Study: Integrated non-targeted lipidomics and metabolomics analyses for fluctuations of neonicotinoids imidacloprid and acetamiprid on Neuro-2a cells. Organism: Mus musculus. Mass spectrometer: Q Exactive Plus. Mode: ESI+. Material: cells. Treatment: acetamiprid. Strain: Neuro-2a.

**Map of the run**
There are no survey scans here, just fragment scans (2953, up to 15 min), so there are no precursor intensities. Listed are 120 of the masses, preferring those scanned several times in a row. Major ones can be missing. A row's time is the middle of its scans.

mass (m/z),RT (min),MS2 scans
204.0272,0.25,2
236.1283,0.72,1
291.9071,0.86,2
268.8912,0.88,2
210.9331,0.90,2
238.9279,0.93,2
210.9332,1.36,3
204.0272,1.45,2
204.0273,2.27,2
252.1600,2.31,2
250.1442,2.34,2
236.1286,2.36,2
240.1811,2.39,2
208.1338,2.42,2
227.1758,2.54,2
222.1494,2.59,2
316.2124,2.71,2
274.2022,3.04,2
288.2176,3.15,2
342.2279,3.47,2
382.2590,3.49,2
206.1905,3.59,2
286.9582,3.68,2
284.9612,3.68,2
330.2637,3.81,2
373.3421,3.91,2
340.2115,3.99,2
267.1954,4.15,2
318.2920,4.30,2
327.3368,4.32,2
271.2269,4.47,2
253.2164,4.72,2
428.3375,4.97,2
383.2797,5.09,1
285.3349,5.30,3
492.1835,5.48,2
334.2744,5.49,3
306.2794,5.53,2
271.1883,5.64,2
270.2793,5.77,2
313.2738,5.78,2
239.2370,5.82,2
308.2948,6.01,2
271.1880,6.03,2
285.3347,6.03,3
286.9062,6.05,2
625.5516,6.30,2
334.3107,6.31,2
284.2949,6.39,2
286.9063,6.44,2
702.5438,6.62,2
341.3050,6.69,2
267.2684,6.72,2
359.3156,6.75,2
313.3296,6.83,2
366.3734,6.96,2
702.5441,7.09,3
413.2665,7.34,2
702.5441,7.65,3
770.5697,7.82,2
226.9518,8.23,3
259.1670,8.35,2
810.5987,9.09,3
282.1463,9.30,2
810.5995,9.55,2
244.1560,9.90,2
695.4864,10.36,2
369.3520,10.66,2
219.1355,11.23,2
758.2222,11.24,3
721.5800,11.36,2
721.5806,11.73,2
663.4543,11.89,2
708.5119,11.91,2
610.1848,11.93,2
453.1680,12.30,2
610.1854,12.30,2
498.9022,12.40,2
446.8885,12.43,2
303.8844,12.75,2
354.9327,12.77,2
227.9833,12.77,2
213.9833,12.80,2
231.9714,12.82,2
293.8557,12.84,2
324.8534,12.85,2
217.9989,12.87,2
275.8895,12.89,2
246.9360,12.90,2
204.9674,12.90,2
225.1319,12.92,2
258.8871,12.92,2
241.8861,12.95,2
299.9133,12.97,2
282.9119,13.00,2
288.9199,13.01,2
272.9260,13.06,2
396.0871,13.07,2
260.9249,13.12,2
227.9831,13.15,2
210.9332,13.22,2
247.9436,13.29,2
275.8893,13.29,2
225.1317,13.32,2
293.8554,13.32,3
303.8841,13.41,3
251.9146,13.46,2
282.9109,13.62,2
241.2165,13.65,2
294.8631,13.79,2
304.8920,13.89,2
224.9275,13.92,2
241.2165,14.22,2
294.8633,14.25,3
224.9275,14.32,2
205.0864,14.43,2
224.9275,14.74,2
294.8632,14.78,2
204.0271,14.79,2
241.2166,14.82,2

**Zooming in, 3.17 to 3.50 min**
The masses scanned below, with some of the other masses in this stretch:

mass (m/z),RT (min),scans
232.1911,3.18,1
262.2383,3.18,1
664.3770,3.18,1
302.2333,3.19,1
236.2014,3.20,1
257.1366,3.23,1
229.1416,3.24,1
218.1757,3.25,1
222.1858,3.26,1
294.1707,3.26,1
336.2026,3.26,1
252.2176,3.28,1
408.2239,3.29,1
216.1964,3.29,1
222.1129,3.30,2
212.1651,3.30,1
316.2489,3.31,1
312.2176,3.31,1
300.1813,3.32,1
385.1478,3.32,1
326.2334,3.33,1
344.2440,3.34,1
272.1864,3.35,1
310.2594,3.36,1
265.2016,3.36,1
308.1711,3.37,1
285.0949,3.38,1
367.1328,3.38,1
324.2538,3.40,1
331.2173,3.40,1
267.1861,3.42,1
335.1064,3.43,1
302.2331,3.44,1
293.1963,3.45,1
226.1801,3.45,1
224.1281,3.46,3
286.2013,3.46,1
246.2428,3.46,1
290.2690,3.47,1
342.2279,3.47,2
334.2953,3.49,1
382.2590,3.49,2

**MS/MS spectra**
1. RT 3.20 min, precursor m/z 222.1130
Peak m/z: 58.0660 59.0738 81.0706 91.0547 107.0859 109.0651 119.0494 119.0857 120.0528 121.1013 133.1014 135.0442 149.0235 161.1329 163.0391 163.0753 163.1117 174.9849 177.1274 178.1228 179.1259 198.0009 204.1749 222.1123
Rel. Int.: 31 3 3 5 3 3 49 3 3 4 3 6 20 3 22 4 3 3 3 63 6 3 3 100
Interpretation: Ion formula C12H16NO3+; adduct and structure open. Estimated probability 1.00.
Annotated peaks: 222.1123 C12H16NO3+ (precursor) | 178.1228 C11H16NO+ | 163.1117 C11H15O+ | 163.0753 C10H11O2+ | 163.0391 C9H7O3+ | 149.0235 C8H5O3+ | 135.0442 C8H7O2+ | 133.1014 C10H13+ | 121.1013 C9H13+ | 119.0857 C9H11+ | 119.0494 C8H7O+ | 109.0651 C7H9O+ | 107.0859 C8H11+ | 91.0547 C7H7+ | 81.0706 C6H9+ | 58.0660 C3H8N+

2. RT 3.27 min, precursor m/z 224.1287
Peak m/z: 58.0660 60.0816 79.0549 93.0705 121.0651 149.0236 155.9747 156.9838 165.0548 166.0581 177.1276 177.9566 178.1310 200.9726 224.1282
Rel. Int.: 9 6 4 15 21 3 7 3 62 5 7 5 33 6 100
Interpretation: Ion formula C12H18NO3+; adduct and structure open. Estimated probability 1.00.
Annotated peaks: 224.1282 C12H18NO3+ (precursor) | 165.0548 C9H9O3+ | 121.0651 C8H9O+ | 93.0705 C7H9+ | 79.0549 C6H7+ | 60.0816 C3H10N+ | 58.0660 C3H8N+

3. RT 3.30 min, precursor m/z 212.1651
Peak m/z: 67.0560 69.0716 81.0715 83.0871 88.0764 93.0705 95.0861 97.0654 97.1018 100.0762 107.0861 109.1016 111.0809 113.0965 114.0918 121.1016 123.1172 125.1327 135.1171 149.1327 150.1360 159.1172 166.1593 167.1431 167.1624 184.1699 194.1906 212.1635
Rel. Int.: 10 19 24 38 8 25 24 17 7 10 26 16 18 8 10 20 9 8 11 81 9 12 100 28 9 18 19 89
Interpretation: Neutral losses: CO to 184.1699, CH3NO to 167.1431, CH2O2 to 166.1593, C3H9NO2 to 121.1016. Small ions: 166.1593 C11H20N+, 149.1327 C11H17+, 135.1171 C10H15+, 125.1327 C9H17+, 123.1172 C9H15+, 121.1016 C9H13+, 114.0918 C6H12NO+, 113.0965 C7H13O+, 111.0809 C7H11O+, 109.1016 C8H13+, 107.0861 C8H11+, 100.0762 C5H10NO+, 97.1018 C7H13+, 97.0654 C6H9O+, 95.0861 C7H11+, 93.0705 C7H9+, 88.0764 C4H10NO+.

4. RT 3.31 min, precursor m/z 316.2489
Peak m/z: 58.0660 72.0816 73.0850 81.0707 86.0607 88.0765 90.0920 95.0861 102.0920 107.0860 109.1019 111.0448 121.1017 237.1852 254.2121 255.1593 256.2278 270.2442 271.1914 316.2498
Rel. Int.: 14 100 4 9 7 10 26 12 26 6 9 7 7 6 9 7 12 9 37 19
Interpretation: Ion formula C17H34NO4+; adduct and structure open. Estimated probability 0.99.
Annotated peaks: 316.2498 C17H34NO4+ (precursor) | 271.1914 C15H27O4+ | 270.2442 C16H32NO2+ | 256.2278 C15H30NO2+ | 254.2121 C15H28NO2+ | 237.1852 C15H25O2+ | 121.1017 C9H13+ | 111.0448 C6H7O2+ | 109.1019 C8H13+ | 107.0860 C8H11+ | 102.0920 C5H12NO+ | 95.0861 C7H11+ | 90.0920 C4H12NO+ | 88.0765 C4H10NO+ | 86.0607 C4H8NO+ | 81.0707 C6H9+ | 72.0816 C4H10N+ | 58.0660 C3H8N+

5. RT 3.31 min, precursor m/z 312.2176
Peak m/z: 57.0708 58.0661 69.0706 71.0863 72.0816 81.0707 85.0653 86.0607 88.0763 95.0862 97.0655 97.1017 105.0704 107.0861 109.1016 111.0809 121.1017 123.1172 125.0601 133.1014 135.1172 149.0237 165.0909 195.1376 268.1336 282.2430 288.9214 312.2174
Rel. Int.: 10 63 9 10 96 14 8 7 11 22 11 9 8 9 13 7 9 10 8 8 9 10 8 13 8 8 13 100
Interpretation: Tentative composition C17H30NO4+. Estimated probability 0.59.
Annotated peaks: 312.2174 C17H30NO4+ (precursor) | 165.0909 C10H13O2+ | 149.0237 C8H5O3+ | 135.1172 C10H15+ | 133.1014 C10H13+ | 125.0601 C7H9O2+ | 123.1172 C9H15+ | 121.1017 C9H13+ | 111.0809 C7H11O+ | 109.1016 C8H13+ | 107.0861 C8H11+ | 105.0704 C8H9+ | 97.1017 C7H13+ | 97.0655 C6H9O+ | 95.0862 C7H11+ | 85.0653 C5H9O+ | 81.0707 C6H9+ | 71.0863 C5H11+ | 69.0706 C5H9+ | 57.0708 C4H9+

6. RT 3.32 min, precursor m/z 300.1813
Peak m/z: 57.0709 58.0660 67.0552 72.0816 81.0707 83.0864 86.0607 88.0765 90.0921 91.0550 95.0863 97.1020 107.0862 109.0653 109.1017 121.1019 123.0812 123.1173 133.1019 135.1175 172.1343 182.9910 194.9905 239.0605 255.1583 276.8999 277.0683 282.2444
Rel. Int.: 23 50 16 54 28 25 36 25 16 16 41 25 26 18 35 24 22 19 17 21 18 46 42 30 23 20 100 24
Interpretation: Neutral losses: C8H13NO5 to 97.1020. Small ions: 172.1343 C9H18NO2+, 135.1175 C10H15+, 133.1019 C10H13+, 123.1173 C9H15+, 123.0812 C8H11O+, 121.1019 C9H13+, 109.1017 C8H13+, 109.0653 C7H9O+, 107.0862 C8H11+, 97.1020 C7H13+, 95.0863 C7H11+, 91.0550 C7H7+, 90.0921 C4H12NO+, 88.0765 C4H10NO+, 86.0607 C4H8NO+, 83.0864 C6H11+, 81.0707 C6H9+, 72.0816 C4H10N+, 67.0552 C5H7+, 58.0660 C3H8N+, 57.0709 C4H9+. Possible markers: 91.0550 (benzyl or tropylium).

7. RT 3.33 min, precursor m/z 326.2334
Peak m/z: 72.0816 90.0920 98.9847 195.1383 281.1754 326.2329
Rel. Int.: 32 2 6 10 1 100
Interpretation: Tentative composition C18H32NO4+. The call may need more than this one scan. Estimated probability 0.63.
Annotated peaks: 326.2329 C18H32NO4+ (precursor) | 281.1754 C16H25O4+ | 195.1383 C12H19O2+

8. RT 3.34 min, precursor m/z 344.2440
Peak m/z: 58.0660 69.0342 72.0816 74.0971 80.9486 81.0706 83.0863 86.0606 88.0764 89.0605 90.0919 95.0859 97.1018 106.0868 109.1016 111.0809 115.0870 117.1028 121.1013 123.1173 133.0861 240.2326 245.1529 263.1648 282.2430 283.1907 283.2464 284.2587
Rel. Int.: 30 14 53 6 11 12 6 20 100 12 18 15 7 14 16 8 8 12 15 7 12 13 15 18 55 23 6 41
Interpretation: Tentative composition C18H34NO5+. The call may need more than this one scan. Estimated probability 0.64.
Annotated peaks: 283.1907 C16H27O4+ | 282.2430 C17H32NO2+ | 263.1648 C16H23O3+ | 240.2326 C15H30NO+ | 123.1173 C9H15+ | 121.1013 C9H13+ | 111.0809 C7H11O+ | 109.1016 C8H13+ | 106.0868 C4H12NO2+ | 97.1018 C7H13+ | 95.0859 C7H11+ | 90.0919 C4H12NO+ | 88.0764 C4H10NO+ | 86.0606 C4H8NO+ | 83.0863 C6H11+ | 81.0706 C6H9+ | 74.0971 C4H12N+ | 72.0816 C4H10N+ | 69.0342 C4H5O+ | 58.0660 C3H8N+

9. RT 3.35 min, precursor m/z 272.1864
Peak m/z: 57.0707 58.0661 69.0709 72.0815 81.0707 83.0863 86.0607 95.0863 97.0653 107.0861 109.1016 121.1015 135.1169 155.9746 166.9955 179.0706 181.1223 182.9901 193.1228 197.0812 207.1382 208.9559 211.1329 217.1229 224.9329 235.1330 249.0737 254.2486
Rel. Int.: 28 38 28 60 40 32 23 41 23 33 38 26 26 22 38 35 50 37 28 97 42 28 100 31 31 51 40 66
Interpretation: Tentative composition C14H26NO4+. Estimated probability 0.53.
Annotated peaks: 211.1329 C12H19O3+ | 207.1382 C13H19O2+ | 193.1228 C12H17O2+ | 181.1223 C11H17O2+ | 135.1169 C10H15+ | 121.1015 C9H13+ | 109.1016 C8H13+ | 107.0861 C8H11+ | 97.0653 C6H9O+ | 95.0863 C7H11+ | 86.0607 C4H8NO+ | 83.0863 C6H11+ | 81.0707 C6H9+ | 72.0815 C4H10N+ | 69.0709 C5H9+ | 58.0661 C3H8N+ | 57.0707 C4H9+

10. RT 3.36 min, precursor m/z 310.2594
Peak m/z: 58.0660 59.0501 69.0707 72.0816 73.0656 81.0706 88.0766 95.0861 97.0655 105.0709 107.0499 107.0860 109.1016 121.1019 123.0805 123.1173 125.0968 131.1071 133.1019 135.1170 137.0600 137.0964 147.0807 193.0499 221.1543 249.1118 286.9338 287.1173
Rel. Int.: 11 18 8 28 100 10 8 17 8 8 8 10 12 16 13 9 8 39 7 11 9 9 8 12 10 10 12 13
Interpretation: Small ions: 109.1016 C8H13+, 107.0860 C8H11+, 107.0499 C7H7O+, 105.0709 C8H9+, 97.0655 C6H9O+, 95.0861 C7H11+, 88.0766 C4H10NO+, 81.0706 C6H9+, 73.0656 C4H9O+, 72.0816 C4H10N+, 69.0707 C5H9+, 59.0501 C3H7O+, 58.0660 C3H8N+.

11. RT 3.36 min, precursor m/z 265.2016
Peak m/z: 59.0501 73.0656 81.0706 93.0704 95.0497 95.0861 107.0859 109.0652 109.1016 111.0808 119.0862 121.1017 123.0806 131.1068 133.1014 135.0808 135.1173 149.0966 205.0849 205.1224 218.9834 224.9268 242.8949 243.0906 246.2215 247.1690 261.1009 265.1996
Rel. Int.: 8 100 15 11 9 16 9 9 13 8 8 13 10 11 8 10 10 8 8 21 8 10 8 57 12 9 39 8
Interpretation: Small ions: 73.0656 C4H9O+, 59.0501 C3H7O+.

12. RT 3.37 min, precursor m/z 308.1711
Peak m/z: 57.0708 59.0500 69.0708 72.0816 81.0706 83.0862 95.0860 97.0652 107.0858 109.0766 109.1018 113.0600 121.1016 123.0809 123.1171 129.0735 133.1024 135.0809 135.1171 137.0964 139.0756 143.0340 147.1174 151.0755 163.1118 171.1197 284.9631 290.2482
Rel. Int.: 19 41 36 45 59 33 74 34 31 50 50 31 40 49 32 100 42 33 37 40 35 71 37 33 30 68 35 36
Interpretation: Tentative composition C13H26NO7+. The call may need more than this one scan. Estimated probability 0.62.
Annotated peaks: 163.1118 C11H15O+ | 151.0755 C9H11O2+ | 147.1174 C11H15+ | 143.0340 C6H7O4+ | 139.0756 C8H11O2+ | 137.0964 C9H13O+ | 135.1171 C10H15+ | 135.0809 C9H11O+ | 133.1024 C10H13+ | 123.1171 C9H15+ | 123.0809 C8H11O+ | 121.1016 C9H13+ | 113.0600 C6H9O2+ | 109.1018 C8H13+ | 107.0858 C8H11+ | 97.0652 C6H9O+ | 95.0860 C7H11+ | 83.0862 C6H11+ | 81.0706 C6H9+ | 69.0708 C5H9+ | 59.0500 C3H7O+ | 57.0708 C4H9+

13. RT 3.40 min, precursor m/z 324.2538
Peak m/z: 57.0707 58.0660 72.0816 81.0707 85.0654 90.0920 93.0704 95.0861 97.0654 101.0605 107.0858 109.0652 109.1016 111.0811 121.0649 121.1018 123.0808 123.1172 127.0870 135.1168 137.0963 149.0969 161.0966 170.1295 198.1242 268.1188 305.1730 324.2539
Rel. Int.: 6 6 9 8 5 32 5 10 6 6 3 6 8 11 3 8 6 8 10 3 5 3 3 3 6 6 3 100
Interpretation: Tentative composition C19H34NO3+. Estimated probability 0.79.
Annotated peaks: 324.2539 C19H34NO3+ (precursor) | 161.0966 C11H13O+ | 149.0969 C10H13O+ | 137.0963 C9H13O+ | 135.1168 C10H15+ | 123.1172 C9H15+ | 123.0808 C8H11O+ | 121.1018 C9H13+ | 121.0649 C8H9O+ | 111.0811 C7H11O+ | 109.1016 C8H13+ | 109.0652 C7H9O+ | 107.0858 C8H11+ | 101.0605 C5H9O2+ | 97.0654 C6H9O+ | 95.0861 C7H11+ | 93.0704 C7H9+ | 90.0920 C4H12NO+ | 85.0654 C5H9O+ | 81.0707 C6H9+ | 72.0816 C4H10N+ | 58.0660 C3H8N+ | 57.0707 C4H9+

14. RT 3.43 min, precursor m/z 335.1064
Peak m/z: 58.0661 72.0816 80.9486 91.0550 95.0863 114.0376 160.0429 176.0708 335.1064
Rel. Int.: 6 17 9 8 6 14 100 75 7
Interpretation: [M+H]+ of C16H18N2O4S. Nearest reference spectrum Penicillin G, CC1(C)SC2C(NC(=O)Cc3ccccc3)C(=O)N2C1C(=O)O; the fit is partial, so an isomer is as likely.
Annotated peaks: 335.1064 C16H19N2O4S+ (precursor) | 176.0708 C10H10NO2+ | 160.0429 C6H10NO2S+ | 114.0376 C5H8NS+ | 91.0550 C7H7+

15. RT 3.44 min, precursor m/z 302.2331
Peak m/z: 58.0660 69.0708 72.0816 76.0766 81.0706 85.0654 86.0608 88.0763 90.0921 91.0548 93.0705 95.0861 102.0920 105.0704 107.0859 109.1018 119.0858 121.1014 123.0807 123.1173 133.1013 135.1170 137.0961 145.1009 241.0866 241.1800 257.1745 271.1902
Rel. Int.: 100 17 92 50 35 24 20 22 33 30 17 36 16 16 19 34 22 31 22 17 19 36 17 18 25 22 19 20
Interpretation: Tentative composition C16H32NO4+. Estimated probability 0.70.
Annotated peaks: 271.1902 C15H27O4+ | 257.1745 C14H25O4+ | 241.1800 C14H25O3+ | 145.1009 C11H13+ | 137.0961 C9H13O+ | 135.1170 C10H15+ | 133.1013 C10H13+ | 123.1173 C9H15+ | 123.0807 C8H11O+ | 121.1014 C9H13+ | 119.0858 C9H11+ | 109.1018 C8H13+ | 107.0859 C8H11+ | 105.0704 C8H9+ | 102.0920 C5H12NO+ | 95.0861 C7H11+ | 93.0705 C7H9+ | 91.0548 C7H7+ | 90.0921 C4H12NO+ | 88.0763 C4H10NO+ | 86.0608 C4H8NO+ | 85.0654 C5H9O+ | 81.0706 C6H9+ | 76.0766 C3H10NO+ | 72.0816 C4H10N+ | 69.0708 C5H9+ | 58.0660 C3H8N+

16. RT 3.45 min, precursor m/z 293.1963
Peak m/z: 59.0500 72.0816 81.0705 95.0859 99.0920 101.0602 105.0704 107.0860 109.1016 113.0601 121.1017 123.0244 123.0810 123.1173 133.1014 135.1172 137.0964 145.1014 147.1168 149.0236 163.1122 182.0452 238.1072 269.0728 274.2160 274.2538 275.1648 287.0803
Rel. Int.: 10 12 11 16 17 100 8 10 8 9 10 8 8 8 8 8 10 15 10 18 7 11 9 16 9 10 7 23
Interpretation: Small ions: 101.0602 C5H9O2+, 99.0920 C5H11N2+, 81.0705 C6H9+, 72.0816 C4H10N+, 59.0500 C3H7O+.

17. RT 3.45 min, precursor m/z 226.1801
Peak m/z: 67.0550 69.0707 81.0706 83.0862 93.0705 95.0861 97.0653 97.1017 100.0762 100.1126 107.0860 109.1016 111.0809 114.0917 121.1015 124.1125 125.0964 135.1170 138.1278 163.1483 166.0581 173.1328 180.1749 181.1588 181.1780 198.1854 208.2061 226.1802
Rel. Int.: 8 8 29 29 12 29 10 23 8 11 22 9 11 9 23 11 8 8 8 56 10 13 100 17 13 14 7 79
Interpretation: Ion formula C13H24NO2+; adduct and structure open. Estimated probability 1.00.
Candidates, with the chance of each: 13-amino-13-oxotridecanoic acid, NC(=O)CCCCCCCCCCCC(=O)O as [M+H-H2O]+ (in silico), p=0.09 | azacyclotetradecane-2,14-dione, O=C1CCCCCCCCCCCC(=O)N1 as [M+H]+, p=0.03 | 12-(methylamino)-12-oxododecanoic acid, CNC(=O)CCCCCCCCCCC(=O)O as [M+H-H2O]+, p=0.03 | other, p=0.85
Annotated peaks: 226.1802 C13H24NO2+ (precursor) | 198.1854 C12H24NO+ | 181.1588 C12H21O+ | 180.1749 C12H22N+ | 173.1328 C13H17+ | 163.1483 C12H19+ | 138.1278 C9H16N+ | 135.1170 C10H15+ | 125.0964 C8H13O+ | 124.1125 C8H14N+ | 121.1015 C9H13+ | 114.0917 C6H12NO+ | 111.0809 C7H11O+ | 109.1016 C8H13+ | 107.0860 C8H11+ | 100.1126 C6H14N+ | 100.0762 C5H10NO+ | 97.1017 C7H13+ | 97.0653 C6H9O+ | 95.0861 C7H11+ | 93.0705 C7H9+ | 83.0862 C6H11+ | 81.0706 C6H9+ | 69.0707 C5H9+ | 67.0550 C5H7+

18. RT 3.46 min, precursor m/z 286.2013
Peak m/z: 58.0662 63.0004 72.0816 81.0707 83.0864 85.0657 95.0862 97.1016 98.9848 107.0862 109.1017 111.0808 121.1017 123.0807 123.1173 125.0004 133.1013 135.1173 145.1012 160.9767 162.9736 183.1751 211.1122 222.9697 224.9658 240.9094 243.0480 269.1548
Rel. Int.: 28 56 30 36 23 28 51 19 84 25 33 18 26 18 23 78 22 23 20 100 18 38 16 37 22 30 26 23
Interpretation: Tentative composition C15H28NO4+. Estimated probability 0.57.
Annotated peaks: 183.1751 C12H23O+ | 145.1012 C11H13+ | 135.1173 C10H15+ | 133.1013 C10H13+ | 123.1173 C9H15+ | 123.0807 C8H11O+ | 121.1017 C9H13+ | 111.0808 C7H11O+ | 109.1017 C8H13+ | 107.0862 C8H11+ | 97.1016 C7H13+ | 95.0862 C7H11+ | 85.0657 C5H9O+ | 83.0864 C6H11+ | 81.0707 C6H9+

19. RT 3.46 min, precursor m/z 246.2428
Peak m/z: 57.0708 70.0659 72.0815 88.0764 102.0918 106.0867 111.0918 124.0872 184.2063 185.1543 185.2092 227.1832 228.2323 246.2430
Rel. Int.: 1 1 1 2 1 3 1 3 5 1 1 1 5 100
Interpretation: Ion formula C14H32NO2+; adduct and structure open. Estimated probability 1.00.
Candidates, with the chance of each: 2-[decyl(2-hydroxyethyl)amino]ethanol, CCCCCCCCCCN(CCO)CCO as [M+H]+, p=0.45 | Myristic acid, CCCCCCCCCCCCCC(=O)O as [M+NH4]+, p=0.07 | other, p=0.48
Annotated peaks: 246.2430 C14H32NO2+ (precursor) | 228.2323 C14H30NO+ | 184.2063 C12H26N+ | 106.0867 C4H12NO2+ | 102.0918 C5H12NO+ | 88.0764 C4H10NO+ | 72.0815 C4H10N+ | 70.0659 C4H8N+ | 57.0708 C4H9+

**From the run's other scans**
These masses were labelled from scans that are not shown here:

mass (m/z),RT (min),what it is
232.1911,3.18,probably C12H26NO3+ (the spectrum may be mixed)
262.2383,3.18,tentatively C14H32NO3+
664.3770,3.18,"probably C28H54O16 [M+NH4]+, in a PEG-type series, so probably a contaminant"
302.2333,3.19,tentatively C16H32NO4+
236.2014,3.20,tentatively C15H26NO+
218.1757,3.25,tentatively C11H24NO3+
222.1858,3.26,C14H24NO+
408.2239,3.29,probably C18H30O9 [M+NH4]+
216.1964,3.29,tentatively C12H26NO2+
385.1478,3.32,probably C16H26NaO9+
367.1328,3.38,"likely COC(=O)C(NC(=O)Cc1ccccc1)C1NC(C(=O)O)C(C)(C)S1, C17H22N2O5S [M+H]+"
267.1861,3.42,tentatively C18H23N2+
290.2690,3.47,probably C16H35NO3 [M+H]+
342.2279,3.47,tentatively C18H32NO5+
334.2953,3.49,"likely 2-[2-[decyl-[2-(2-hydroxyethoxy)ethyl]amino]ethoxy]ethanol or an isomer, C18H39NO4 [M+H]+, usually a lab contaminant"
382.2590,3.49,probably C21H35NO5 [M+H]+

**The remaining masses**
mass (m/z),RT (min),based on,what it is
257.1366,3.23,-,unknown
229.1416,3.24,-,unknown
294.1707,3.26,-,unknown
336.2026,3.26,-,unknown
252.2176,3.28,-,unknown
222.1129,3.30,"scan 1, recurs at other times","C12H16NO3+ (perhaps background, or a peak's tail)"
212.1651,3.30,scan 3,unknown
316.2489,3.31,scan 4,C17H34NO4+
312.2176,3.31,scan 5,tentatively C17H30NO4+
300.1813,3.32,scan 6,unknown
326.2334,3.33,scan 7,tentatively C18H32NO4+
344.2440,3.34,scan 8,tentatively C18H34NO5+
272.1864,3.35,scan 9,tentatively C14H26NO4+
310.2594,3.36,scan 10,unknown
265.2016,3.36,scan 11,unknown
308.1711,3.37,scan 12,tentatively C13H26NO7+
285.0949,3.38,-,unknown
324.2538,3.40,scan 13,tentatively C19H34NO3+
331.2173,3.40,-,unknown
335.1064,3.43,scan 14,"tentatively Penicillin G or an isomer, C16H18N2O4S [M+H]+"
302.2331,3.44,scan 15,tentatively C16H32NO4+
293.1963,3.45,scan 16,unknown
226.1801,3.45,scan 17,C13H24NO2+
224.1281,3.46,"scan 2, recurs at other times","C12H18NO3+ (perhaps background, or a peak's tail)"
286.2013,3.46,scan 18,tentatively C15H28NO4+
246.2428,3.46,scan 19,C14H32NO2+